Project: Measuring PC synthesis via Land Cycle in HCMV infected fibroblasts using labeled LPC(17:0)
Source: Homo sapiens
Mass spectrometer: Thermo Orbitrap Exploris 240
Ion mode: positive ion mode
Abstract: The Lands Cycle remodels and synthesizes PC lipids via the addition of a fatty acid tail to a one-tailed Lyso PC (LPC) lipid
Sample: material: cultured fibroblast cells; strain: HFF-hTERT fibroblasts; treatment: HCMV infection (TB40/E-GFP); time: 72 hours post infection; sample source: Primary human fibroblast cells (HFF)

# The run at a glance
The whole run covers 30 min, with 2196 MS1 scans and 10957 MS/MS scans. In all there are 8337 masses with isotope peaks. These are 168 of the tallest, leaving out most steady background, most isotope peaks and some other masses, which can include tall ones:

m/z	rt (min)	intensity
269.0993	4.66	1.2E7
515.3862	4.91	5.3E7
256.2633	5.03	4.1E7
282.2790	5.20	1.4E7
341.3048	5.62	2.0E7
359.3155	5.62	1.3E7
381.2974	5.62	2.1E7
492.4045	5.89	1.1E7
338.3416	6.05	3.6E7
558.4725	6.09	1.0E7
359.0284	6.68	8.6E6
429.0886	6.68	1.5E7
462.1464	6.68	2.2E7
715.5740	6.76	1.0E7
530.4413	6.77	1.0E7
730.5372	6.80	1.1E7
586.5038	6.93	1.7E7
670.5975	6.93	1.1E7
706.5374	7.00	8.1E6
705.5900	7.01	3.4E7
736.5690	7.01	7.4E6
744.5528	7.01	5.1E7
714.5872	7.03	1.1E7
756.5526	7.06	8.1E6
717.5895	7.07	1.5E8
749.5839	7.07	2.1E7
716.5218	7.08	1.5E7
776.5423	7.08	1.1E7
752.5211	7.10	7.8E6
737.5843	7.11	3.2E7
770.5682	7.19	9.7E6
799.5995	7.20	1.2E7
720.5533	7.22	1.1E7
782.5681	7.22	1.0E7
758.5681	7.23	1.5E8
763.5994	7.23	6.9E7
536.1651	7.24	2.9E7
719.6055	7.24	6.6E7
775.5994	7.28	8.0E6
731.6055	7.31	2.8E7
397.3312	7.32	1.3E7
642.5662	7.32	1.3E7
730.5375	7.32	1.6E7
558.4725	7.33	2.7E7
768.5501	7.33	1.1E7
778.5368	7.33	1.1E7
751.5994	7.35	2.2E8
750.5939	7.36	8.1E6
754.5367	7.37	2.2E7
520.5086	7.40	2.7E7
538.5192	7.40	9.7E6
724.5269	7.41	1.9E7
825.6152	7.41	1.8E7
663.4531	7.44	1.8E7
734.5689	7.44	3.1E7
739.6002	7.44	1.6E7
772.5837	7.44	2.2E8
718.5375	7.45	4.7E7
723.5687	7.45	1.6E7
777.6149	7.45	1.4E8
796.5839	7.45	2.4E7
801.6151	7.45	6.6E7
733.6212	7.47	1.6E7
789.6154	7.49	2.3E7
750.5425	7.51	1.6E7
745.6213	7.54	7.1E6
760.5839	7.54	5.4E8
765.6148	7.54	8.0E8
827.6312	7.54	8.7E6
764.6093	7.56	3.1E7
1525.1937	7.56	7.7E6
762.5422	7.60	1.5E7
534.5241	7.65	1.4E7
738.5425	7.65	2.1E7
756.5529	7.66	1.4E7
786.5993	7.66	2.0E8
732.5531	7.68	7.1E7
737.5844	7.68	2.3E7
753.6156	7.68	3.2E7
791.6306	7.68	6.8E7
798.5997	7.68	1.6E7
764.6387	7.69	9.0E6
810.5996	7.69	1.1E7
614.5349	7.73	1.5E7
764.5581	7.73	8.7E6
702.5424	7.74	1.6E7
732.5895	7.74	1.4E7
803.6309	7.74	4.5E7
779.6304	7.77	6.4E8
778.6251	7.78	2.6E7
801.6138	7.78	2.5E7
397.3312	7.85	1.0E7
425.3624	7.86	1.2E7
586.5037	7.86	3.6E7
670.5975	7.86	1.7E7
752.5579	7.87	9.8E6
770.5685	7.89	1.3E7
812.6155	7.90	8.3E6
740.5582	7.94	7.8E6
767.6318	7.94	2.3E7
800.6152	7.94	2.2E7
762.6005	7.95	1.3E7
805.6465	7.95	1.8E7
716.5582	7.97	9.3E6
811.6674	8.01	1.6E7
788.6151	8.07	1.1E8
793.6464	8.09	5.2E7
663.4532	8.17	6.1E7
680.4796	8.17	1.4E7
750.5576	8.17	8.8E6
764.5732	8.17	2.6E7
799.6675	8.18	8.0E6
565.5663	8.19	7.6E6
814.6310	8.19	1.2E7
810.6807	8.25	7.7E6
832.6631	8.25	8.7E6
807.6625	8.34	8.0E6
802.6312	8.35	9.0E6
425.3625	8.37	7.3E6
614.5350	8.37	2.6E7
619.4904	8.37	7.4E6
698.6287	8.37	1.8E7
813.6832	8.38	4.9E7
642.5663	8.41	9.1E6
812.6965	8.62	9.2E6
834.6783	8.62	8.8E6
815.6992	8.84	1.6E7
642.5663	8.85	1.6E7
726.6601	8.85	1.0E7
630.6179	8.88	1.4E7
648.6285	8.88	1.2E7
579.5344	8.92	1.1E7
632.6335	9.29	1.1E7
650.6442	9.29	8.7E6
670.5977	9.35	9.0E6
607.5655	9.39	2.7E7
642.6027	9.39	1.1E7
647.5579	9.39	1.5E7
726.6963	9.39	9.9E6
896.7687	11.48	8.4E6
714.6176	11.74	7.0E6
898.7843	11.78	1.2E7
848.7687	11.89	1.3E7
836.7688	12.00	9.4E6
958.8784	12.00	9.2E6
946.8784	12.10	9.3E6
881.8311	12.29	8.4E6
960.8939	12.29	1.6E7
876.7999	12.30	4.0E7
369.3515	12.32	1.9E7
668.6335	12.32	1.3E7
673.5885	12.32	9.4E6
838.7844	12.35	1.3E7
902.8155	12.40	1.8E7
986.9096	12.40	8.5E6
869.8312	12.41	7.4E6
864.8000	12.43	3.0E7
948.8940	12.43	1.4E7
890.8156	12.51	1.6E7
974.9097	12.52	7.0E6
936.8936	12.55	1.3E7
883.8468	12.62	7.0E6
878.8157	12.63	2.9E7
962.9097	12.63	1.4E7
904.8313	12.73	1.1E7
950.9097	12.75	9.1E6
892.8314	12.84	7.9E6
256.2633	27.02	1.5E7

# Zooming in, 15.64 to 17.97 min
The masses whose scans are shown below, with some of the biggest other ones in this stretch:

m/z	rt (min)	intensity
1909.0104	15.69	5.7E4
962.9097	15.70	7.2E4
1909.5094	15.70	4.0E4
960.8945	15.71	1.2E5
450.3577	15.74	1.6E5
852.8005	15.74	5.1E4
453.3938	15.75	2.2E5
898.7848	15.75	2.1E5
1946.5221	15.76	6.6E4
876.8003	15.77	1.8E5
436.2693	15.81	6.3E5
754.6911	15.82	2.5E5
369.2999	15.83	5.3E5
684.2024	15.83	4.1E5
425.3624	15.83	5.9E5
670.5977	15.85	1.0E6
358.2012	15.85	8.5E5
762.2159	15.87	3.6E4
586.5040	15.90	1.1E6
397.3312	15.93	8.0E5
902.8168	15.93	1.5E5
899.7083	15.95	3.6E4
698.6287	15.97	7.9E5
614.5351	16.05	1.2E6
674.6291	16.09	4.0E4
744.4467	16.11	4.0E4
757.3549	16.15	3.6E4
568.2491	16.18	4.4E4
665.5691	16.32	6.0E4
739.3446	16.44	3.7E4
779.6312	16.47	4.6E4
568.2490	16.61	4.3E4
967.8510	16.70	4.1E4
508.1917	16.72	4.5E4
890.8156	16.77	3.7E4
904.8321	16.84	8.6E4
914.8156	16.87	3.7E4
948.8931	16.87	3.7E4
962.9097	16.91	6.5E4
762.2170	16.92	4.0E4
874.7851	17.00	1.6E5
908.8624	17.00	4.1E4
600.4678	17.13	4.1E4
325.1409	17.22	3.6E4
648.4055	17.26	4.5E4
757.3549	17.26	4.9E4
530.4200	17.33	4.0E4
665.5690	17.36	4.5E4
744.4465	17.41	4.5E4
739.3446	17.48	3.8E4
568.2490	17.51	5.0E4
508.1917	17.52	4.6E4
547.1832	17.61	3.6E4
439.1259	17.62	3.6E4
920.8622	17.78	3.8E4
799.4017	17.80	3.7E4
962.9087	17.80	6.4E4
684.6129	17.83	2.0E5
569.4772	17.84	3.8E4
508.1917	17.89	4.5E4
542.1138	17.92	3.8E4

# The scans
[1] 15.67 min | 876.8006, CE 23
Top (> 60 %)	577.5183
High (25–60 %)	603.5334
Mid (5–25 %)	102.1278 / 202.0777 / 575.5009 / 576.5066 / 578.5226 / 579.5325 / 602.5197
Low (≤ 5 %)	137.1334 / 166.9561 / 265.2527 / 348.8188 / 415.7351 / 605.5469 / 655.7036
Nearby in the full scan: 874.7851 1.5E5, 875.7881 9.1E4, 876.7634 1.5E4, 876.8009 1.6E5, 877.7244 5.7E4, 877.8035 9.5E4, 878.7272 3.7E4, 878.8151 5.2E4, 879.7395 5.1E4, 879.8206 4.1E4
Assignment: Level 3: TG 52:2 | C55H102O6 | [M+NH4]+.
Assigned peaks: 603.5334 = C39H71O4+ | 577.5183 = C37H69O4+ | 102.1278 = C6H16N+

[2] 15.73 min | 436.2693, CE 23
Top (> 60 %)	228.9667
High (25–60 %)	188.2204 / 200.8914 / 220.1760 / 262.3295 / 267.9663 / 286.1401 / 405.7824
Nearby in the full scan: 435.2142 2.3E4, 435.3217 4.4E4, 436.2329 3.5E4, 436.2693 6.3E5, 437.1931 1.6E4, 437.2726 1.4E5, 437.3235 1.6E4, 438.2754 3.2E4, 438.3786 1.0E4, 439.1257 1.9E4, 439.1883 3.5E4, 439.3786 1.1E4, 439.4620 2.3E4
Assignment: Ion formula probably C24H38NO6+. This scan alone may not settle the call. Much of the strong signal is not assigned to this ion.

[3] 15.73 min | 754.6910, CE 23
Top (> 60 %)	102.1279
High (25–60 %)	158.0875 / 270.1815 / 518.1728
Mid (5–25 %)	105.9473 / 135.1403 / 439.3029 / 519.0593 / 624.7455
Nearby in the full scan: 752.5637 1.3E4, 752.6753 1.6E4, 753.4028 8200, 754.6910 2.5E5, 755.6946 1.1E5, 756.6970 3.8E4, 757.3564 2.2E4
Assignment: Ion formula probably C46H92NO6+.

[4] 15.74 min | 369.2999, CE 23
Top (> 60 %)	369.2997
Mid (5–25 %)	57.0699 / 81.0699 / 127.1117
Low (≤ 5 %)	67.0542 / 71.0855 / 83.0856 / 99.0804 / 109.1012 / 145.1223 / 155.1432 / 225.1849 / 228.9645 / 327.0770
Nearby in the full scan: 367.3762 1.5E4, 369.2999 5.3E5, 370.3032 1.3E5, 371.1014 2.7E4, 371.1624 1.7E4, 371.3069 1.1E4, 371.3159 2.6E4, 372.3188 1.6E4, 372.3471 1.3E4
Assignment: Composition C22H41O4+; not identified further. Class: Fatty Acyls. Possibly formed in the source.
Assigned peaks: 369.2997 = C22H41O4+ precursor | 225.1849 = C14H25O2+ | 155.1432 = C10H19O+ | 145.1223 = C8H17O2+ | 127.1117 = C8H15O+ | 109.1012 = C8H13+ | 99.0804 = C6H11O+ | 81.0699 = C6H9+ | 71.0855 = C5H11+ | 57.0699 = C4H9+

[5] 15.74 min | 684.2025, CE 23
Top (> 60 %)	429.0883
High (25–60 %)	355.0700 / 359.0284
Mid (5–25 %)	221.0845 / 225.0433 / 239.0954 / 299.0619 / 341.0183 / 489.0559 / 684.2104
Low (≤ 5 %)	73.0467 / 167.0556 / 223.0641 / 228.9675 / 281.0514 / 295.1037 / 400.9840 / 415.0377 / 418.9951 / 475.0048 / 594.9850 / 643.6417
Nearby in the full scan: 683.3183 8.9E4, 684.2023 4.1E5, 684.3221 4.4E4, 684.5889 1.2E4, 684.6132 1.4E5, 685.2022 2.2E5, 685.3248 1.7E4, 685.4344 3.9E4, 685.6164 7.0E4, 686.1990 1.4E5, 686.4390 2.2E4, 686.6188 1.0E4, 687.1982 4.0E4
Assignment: Likely siloxane background ion.

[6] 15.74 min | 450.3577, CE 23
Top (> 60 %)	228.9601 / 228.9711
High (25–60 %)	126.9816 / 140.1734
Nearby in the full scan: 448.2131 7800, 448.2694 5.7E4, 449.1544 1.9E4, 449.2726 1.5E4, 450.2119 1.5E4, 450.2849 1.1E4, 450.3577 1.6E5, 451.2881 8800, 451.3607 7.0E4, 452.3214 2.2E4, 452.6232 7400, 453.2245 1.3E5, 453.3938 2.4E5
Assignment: Ion formula probably C27H48NO4+. This scan alone may not settle the call. Much of the strong signal is not assigned to this ion.

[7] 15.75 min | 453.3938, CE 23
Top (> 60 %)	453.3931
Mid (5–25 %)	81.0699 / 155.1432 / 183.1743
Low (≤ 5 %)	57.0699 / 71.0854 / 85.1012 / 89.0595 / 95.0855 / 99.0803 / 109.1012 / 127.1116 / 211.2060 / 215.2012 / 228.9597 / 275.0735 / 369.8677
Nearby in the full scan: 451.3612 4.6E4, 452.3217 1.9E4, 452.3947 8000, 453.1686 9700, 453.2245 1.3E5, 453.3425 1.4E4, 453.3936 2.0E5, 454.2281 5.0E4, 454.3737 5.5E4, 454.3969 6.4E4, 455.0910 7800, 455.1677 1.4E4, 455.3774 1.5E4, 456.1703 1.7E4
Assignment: Composition C28H53O4+; not identified further. Possibly formed in the source.
Assigned peaks: 453.3931 = C28H53O4+ precursor | 215.2012 = C13H27O2+ | 211.2060 = C14H27O+ | 183.1743 = C12H23O+ | 155.1432 = C10H19O+ | 127.1116 = C8H15O+ | 109.1012 = C8H13+ | 99.0803 = C6H11O+ | 95.0855 = C7H11+ | 85.1012 = C6H13+ | 81.0699 = C6H9+ | 71.0854 = C5H11+ | 57.0699 = C4H9+

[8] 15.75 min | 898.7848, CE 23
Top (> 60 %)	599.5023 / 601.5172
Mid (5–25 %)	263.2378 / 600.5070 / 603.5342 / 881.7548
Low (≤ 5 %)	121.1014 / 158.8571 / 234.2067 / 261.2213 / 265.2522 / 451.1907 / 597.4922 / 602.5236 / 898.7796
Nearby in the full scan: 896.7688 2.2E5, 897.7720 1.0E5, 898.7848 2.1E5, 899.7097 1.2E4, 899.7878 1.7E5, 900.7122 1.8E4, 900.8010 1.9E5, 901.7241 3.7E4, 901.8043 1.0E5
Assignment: [M+NH4]+ of TG 54:5, C57H100O6 (rule-based lipid annotation). Sum composition; the individual chains are not resolved.
Assigned peaks: 898.7796 = C57H104NO6+ precursor | 603.5342 = C39H71O4+ | 601.5172 = C39H69O4+ | 599.5023 = C39H67O4+ | 263.2378 = C18H31O+

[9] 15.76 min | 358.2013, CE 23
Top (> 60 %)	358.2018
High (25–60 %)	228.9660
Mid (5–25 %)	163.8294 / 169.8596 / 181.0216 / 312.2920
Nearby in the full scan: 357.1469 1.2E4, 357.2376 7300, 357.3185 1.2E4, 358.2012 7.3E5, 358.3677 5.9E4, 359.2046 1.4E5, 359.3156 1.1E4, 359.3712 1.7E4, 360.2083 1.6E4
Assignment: Composition C21H28NO4+; not identified further. This scan alone may not settle the call.

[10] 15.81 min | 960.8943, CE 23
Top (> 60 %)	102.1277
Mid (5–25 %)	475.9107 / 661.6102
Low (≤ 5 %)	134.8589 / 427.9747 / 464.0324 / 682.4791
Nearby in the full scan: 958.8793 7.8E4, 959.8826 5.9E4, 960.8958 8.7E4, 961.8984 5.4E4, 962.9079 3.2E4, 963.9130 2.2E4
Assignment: Composition C61H118NO6+; not identified further. Class: Glycerolipids.

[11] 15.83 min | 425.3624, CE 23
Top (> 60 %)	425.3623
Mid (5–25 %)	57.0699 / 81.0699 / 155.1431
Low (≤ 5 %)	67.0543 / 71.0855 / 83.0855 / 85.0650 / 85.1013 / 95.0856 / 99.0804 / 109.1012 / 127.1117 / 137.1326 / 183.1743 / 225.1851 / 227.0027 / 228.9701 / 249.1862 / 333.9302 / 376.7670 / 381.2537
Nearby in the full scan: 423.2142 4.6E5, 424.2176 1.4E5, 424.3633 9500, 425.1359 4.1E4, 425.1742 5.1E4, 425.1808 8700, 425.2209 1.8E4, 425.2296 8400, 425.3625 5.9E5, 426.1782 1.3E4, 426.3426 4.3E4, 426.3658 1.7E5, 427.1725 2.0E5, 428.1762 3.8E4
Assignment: Composition C26H49O4+; not identified further. Possibly formed in the source.
Assigned peaks: 425.3623 = C26H49O4+ precursor | 225.1851 = C14H25O2+ | 183.1743 = C12H23O+ | 155.1431 = C10H19O+ | 137.1326 = C10H17+ | 127.1117 = C8H15O+ | 109.1012 = C8H13+ | 99.0804 = C6H11O+ | 95.0856 = C7H11+ | 85.1013 = C6H13+ | 85.0650 = C5H9O+ | 83.0855 = C6H11+ | 81.0699 = C6H9+ | 71.0855 = C5H11+ | 67.0543 = C5H7+ | 57.0699 = C4H9+

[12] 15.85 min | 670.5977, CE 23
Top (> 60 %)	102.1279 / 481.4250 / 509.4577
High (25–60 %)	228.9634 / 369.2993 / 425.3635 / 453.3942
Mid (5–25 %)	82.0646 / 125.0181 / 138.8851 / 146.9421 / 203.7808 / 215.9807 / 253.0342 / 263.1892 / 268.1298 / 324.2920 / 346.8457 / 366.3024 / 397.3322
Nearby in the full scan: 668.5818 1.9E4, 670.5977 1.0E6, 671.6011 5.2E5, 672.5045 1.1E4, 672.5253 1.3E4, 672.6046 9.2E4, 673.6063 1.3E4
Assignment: Composition C40H80NO6+; not identified further. Class: Glycerolipids.
Assigned peaks: 509.4577 = C32H61O4+ | 481.4250 = C30H57O4+ | 453.3942 = C28H53O4+ | 425.3635 = C26H49O4+ | 397.3322 = C24H45O4+ | 369.2993 = C22H41O4+

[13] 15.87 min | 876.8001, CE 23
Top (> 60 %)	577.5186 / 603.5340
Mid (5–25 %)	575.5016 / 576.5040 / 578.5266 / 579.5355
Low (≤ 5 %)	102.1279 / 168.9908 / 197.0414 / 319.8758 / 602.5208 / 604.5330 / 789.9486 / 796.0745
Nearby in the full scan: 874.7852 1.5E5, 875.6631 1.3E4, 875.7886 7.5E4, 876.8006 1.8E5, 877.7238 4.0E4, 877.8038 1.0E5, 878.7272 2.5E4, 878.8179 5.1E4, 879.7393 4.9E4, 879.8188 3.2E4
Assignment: triacylglycerol; TG 52:2; C55H102O6; [M+NH4]+.
Assigned peaks: 603.5340 = C39H71O4+ | 579.5355 = C37H71O4+ | 577.5186 = C37H69O4+ | 575.5016 = C37H67O4+ | 102.1279 = C6H16N+

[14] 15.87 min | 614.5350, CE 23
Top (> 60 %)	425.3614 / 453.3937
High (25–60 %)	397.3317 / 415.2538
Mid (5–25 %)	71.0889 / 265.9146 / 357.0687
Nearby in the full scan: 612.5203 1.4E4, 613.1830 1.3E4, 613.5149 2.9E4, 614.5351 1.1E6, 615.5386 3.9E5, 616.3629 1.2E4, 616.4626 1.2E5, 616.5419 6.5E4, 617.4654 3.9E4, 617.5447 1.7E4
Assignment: Ion C36H72NO6+, likely [M+NH4]+ of C36H68O6; structure open.
Assigned peaks: 453.3937 = C28H53O4+ | 425.3614 = C26H49O4+ | 397.3317 = C24H45O4+

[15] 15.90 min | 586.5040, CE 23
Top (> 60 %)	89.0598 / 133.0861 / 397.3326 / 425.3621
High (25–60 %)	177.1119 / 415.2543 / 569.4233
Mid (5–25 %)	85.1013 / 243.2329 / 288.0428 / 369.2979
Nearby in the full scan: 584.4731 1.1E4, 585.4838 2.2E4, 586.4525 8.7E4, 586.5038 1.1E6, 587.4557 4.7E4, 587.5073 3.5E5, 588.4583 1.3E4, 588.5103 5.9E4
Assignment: Ion formula probably C34H68NO6+.
Assigned peaks: 425.3621 = C26H49O4+ | 85.1013 = C6H13+

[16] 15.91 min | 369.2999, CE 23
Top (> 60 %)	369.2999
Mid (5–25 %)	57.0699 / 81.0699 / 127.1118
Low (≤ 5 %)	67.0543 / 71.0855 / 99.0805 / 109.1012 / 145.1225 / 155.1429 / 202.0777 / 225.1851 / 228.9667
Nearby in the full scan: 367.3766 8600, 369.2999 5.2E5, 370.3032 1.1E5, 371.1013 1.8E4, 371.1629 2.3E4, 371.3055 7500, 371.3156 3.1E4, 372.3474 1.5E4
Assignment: Composition C22H41O4+; not identified further. Class: Fatty Acyls.
Assigned peaks: 369.2999 = C22H41O4+ precursor | 225.1851 = C14H25O2+ | 155.1429 = C10H19O+ | 145.1225 = C8H17O2+ | 127.1118 = C8H15O+ | 109.1012 = C8H13+ | 99.0805 = C6H11O+ | 81.0699 = C6H9+ | 57.0699 = C4H9+

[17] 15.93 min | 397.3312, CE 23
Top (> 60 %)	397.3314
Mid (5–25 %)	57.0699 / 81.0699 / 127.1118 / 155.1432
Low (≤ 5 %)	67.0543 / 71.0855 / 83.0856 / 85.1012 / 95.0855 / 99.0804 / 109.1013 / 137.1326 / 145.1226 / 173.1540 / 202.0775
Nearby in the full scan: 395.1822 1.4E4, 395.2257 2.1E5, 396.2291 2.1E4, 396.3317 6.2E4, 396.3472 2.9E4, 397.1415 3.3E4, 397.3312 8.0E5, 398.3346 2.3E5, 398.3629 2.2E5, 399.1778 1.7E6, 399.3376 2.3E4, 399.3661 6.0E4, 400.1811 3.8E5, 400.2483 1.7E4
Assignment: Composition C24H45O4+; not identified further. Class: Fatty Acyls.
Assigned peaks: 397.3314 = C24H45O4+ precursor | 173.1540 = C10H21O2+ | 155.1432 = C10H19O+ | 145.1226 = C8H17O2+ | 137.1326 = C10H17+ | 127.1118 = C8H15O+ | 109.1013 = C8H13+ | 99.0804 = C6H11O+ | 95.0855 = C7H11+ | 85.1012 = C6H13+ | 83.0856 = C6H11+ | 81.0699 = C6H9+ | 71.0855 = C5H11+ | 67.0543 = C5H7+ | 57.0699 = C4H9+

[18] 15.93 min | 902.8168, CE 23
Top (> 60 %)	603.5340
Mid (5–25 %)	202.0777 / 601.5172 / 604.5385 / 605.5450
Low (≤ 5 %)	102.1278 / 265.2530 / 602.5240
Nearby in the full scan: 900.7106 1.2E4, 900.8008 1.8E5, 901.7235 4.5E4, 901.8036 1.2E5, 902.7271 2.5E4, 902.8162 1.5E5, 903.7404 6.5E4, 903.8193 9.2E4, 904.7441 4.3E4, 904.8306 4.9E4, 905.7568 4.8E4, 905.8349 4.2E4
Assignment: Lipid: TG 54:3 (C57H104O6, [M+NH4]+).
Assigned peaks: 603.5340 = C39H71O4+ | 601.5172 = C39H69O4+ | 202.0777 = C16H10+•

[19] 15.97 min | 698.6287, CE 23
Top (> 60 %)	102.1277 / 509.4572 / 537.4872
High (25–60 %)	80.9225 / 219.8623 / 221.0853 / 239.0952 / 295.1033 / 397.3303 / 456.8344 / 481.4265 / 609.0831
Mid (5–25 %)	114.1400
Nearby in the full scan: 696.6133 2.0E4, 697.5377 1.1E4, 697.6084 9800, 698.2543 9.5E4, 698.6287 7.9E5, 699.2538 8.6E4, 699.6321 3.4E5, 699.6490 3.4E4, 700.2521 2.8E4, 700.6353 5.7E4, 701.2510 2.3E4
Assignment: Composition C42H84NO6+; not identified further. Class: Glycerolipids.
Assigned peaks: 537.4872 = C34H65O4+ | 509.4572 = C32H61O4+ | 397.3303 = C24H45O4+

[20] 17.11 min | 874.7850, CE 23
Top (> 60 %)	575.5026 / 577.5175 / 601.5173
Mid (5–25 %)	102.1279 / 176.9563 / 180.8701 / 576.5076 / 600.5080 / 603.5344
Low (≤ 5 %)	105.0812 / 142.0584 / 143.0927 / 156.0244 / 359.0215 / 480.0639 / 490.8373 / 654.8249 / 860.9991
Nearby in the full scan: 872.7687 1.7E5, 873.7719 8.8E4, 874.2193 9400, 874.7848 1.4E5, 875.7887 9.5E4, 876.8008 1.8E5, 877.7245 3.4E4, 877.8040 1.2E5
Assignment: Composition C55H104NO6+; not identified further. Class: Glycerolipids.
Assigned peaks: 603.5344 = C39H71O4+ | 601.5173 = C39H69O4+ | 577.5175 = C37H69O4+ | 575.5026 = C37H67O4+

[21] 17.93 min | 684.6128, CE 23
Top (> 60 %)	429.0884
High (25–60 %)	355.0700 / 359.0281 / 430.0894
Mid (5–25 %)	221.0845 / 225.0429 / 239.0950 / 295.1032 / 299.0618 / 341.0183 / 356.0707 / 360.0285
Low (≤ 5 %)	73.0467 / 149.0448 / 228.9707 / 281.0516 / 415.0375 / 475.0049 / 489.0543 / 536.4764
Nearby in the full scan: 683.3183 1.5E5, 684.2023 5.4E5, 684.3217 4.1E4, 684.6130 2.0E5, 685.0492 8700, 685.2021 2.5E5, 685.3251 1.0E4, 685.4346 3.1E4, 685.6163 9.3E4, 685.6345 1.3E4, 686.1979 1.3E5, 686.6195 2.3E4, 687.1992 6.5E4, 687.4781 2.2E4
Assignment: Likely siloxane background ion. The spectrum may be mixed.

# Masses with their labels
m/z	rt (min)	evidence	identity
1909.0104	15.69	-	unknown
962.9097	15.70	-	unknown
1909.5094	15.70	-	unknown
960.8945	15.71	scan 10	C61H118NO6+
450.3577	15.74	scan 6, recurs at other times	tentatively C27H48NO4+ (the spectrum may be mixed) (perhaps background, or a peak's tail)
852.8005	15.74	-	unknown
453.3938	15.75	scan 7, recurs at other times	C28H53O4+ (perhaps background, or a peak's tail)
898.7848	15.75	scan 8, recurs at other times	TG 54:5, C57H100O6 [M+NH4]+ (perhaps background, or a peak's tail)
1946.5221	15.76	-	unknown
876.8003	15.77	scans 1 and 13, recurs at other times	TG 52:2, C55H102O6 [M+NH4]+ (perhaps background, or a peak's tail)
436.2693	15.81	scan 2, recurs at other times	tentatively C24H38NO6+ (the spectrum may be mixed) (perhaps background, or a peak's tail)
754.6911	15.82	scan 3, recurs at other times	tentatively C46H92NO6+ (perhaps background, or a peak's tail)
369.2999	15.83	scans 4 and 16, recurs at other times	C22H41O4+ (perhaps background, or a peak's tail)
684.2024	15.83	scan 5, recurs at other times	probably a siloxane background ion (perhaps background, or a peak's tail)
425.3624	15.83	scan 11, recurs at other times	C26H49O4+ (perhaps background, or a peak's tail)
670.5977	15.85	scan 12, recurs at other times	C40H80NO6+ (perhaps background, or a peak's tail)
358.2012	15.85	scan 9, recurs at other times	probably C21H28NO4+ (perhaps background, or a peak's tail)
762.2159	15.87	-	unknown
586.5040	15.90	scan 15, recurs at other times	tentatively C34H68NO6+ (perhaps background, or a peak's tail)
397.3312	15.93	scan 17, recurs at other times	C24H45O4+ (perhaps background, or a peak's tail)
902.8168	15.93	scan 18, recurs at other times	TG 54:3, C57H104O6 [M+NH4]+ (perhaps background, or a peak's tail)
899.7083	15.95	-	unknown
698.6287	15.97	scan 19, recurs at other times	C42H84NO6+ (perhaps background, or a peak's tail)
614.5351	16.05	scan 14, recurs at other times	probably C36H68O6 [M+NH4]+ (perhaps background, or a peak's tail)
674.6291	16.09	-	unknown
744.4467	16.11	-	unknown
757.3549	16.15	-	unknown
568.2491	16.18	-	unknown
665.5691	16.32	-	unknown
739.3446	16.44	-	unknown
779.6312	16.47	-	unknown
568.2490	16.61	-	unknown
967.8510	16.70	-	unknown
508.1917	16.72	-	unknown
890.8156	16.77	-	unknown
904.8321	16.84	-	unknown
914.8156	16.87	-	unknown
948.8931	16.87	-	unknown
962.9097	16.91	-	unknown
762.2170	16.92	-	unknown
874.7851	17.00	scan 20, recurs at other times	C55H104NO6+ (perhaps background, or a peak's tail)
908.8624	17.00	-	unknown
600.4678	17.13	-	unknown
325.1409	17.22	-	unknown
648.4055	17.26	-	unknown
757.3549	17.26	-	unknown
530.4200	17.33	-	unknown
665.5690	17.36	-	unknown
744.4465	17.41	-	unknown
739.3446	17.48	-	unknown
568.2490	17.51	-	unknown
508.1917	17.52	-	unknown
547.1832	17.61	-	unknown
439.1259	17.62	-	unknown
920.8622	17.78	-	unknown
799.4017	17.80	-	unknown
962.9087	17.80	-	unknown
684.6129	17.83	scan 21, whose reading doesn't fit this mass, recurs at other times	unknown (perhaps background, or a peak's tail)
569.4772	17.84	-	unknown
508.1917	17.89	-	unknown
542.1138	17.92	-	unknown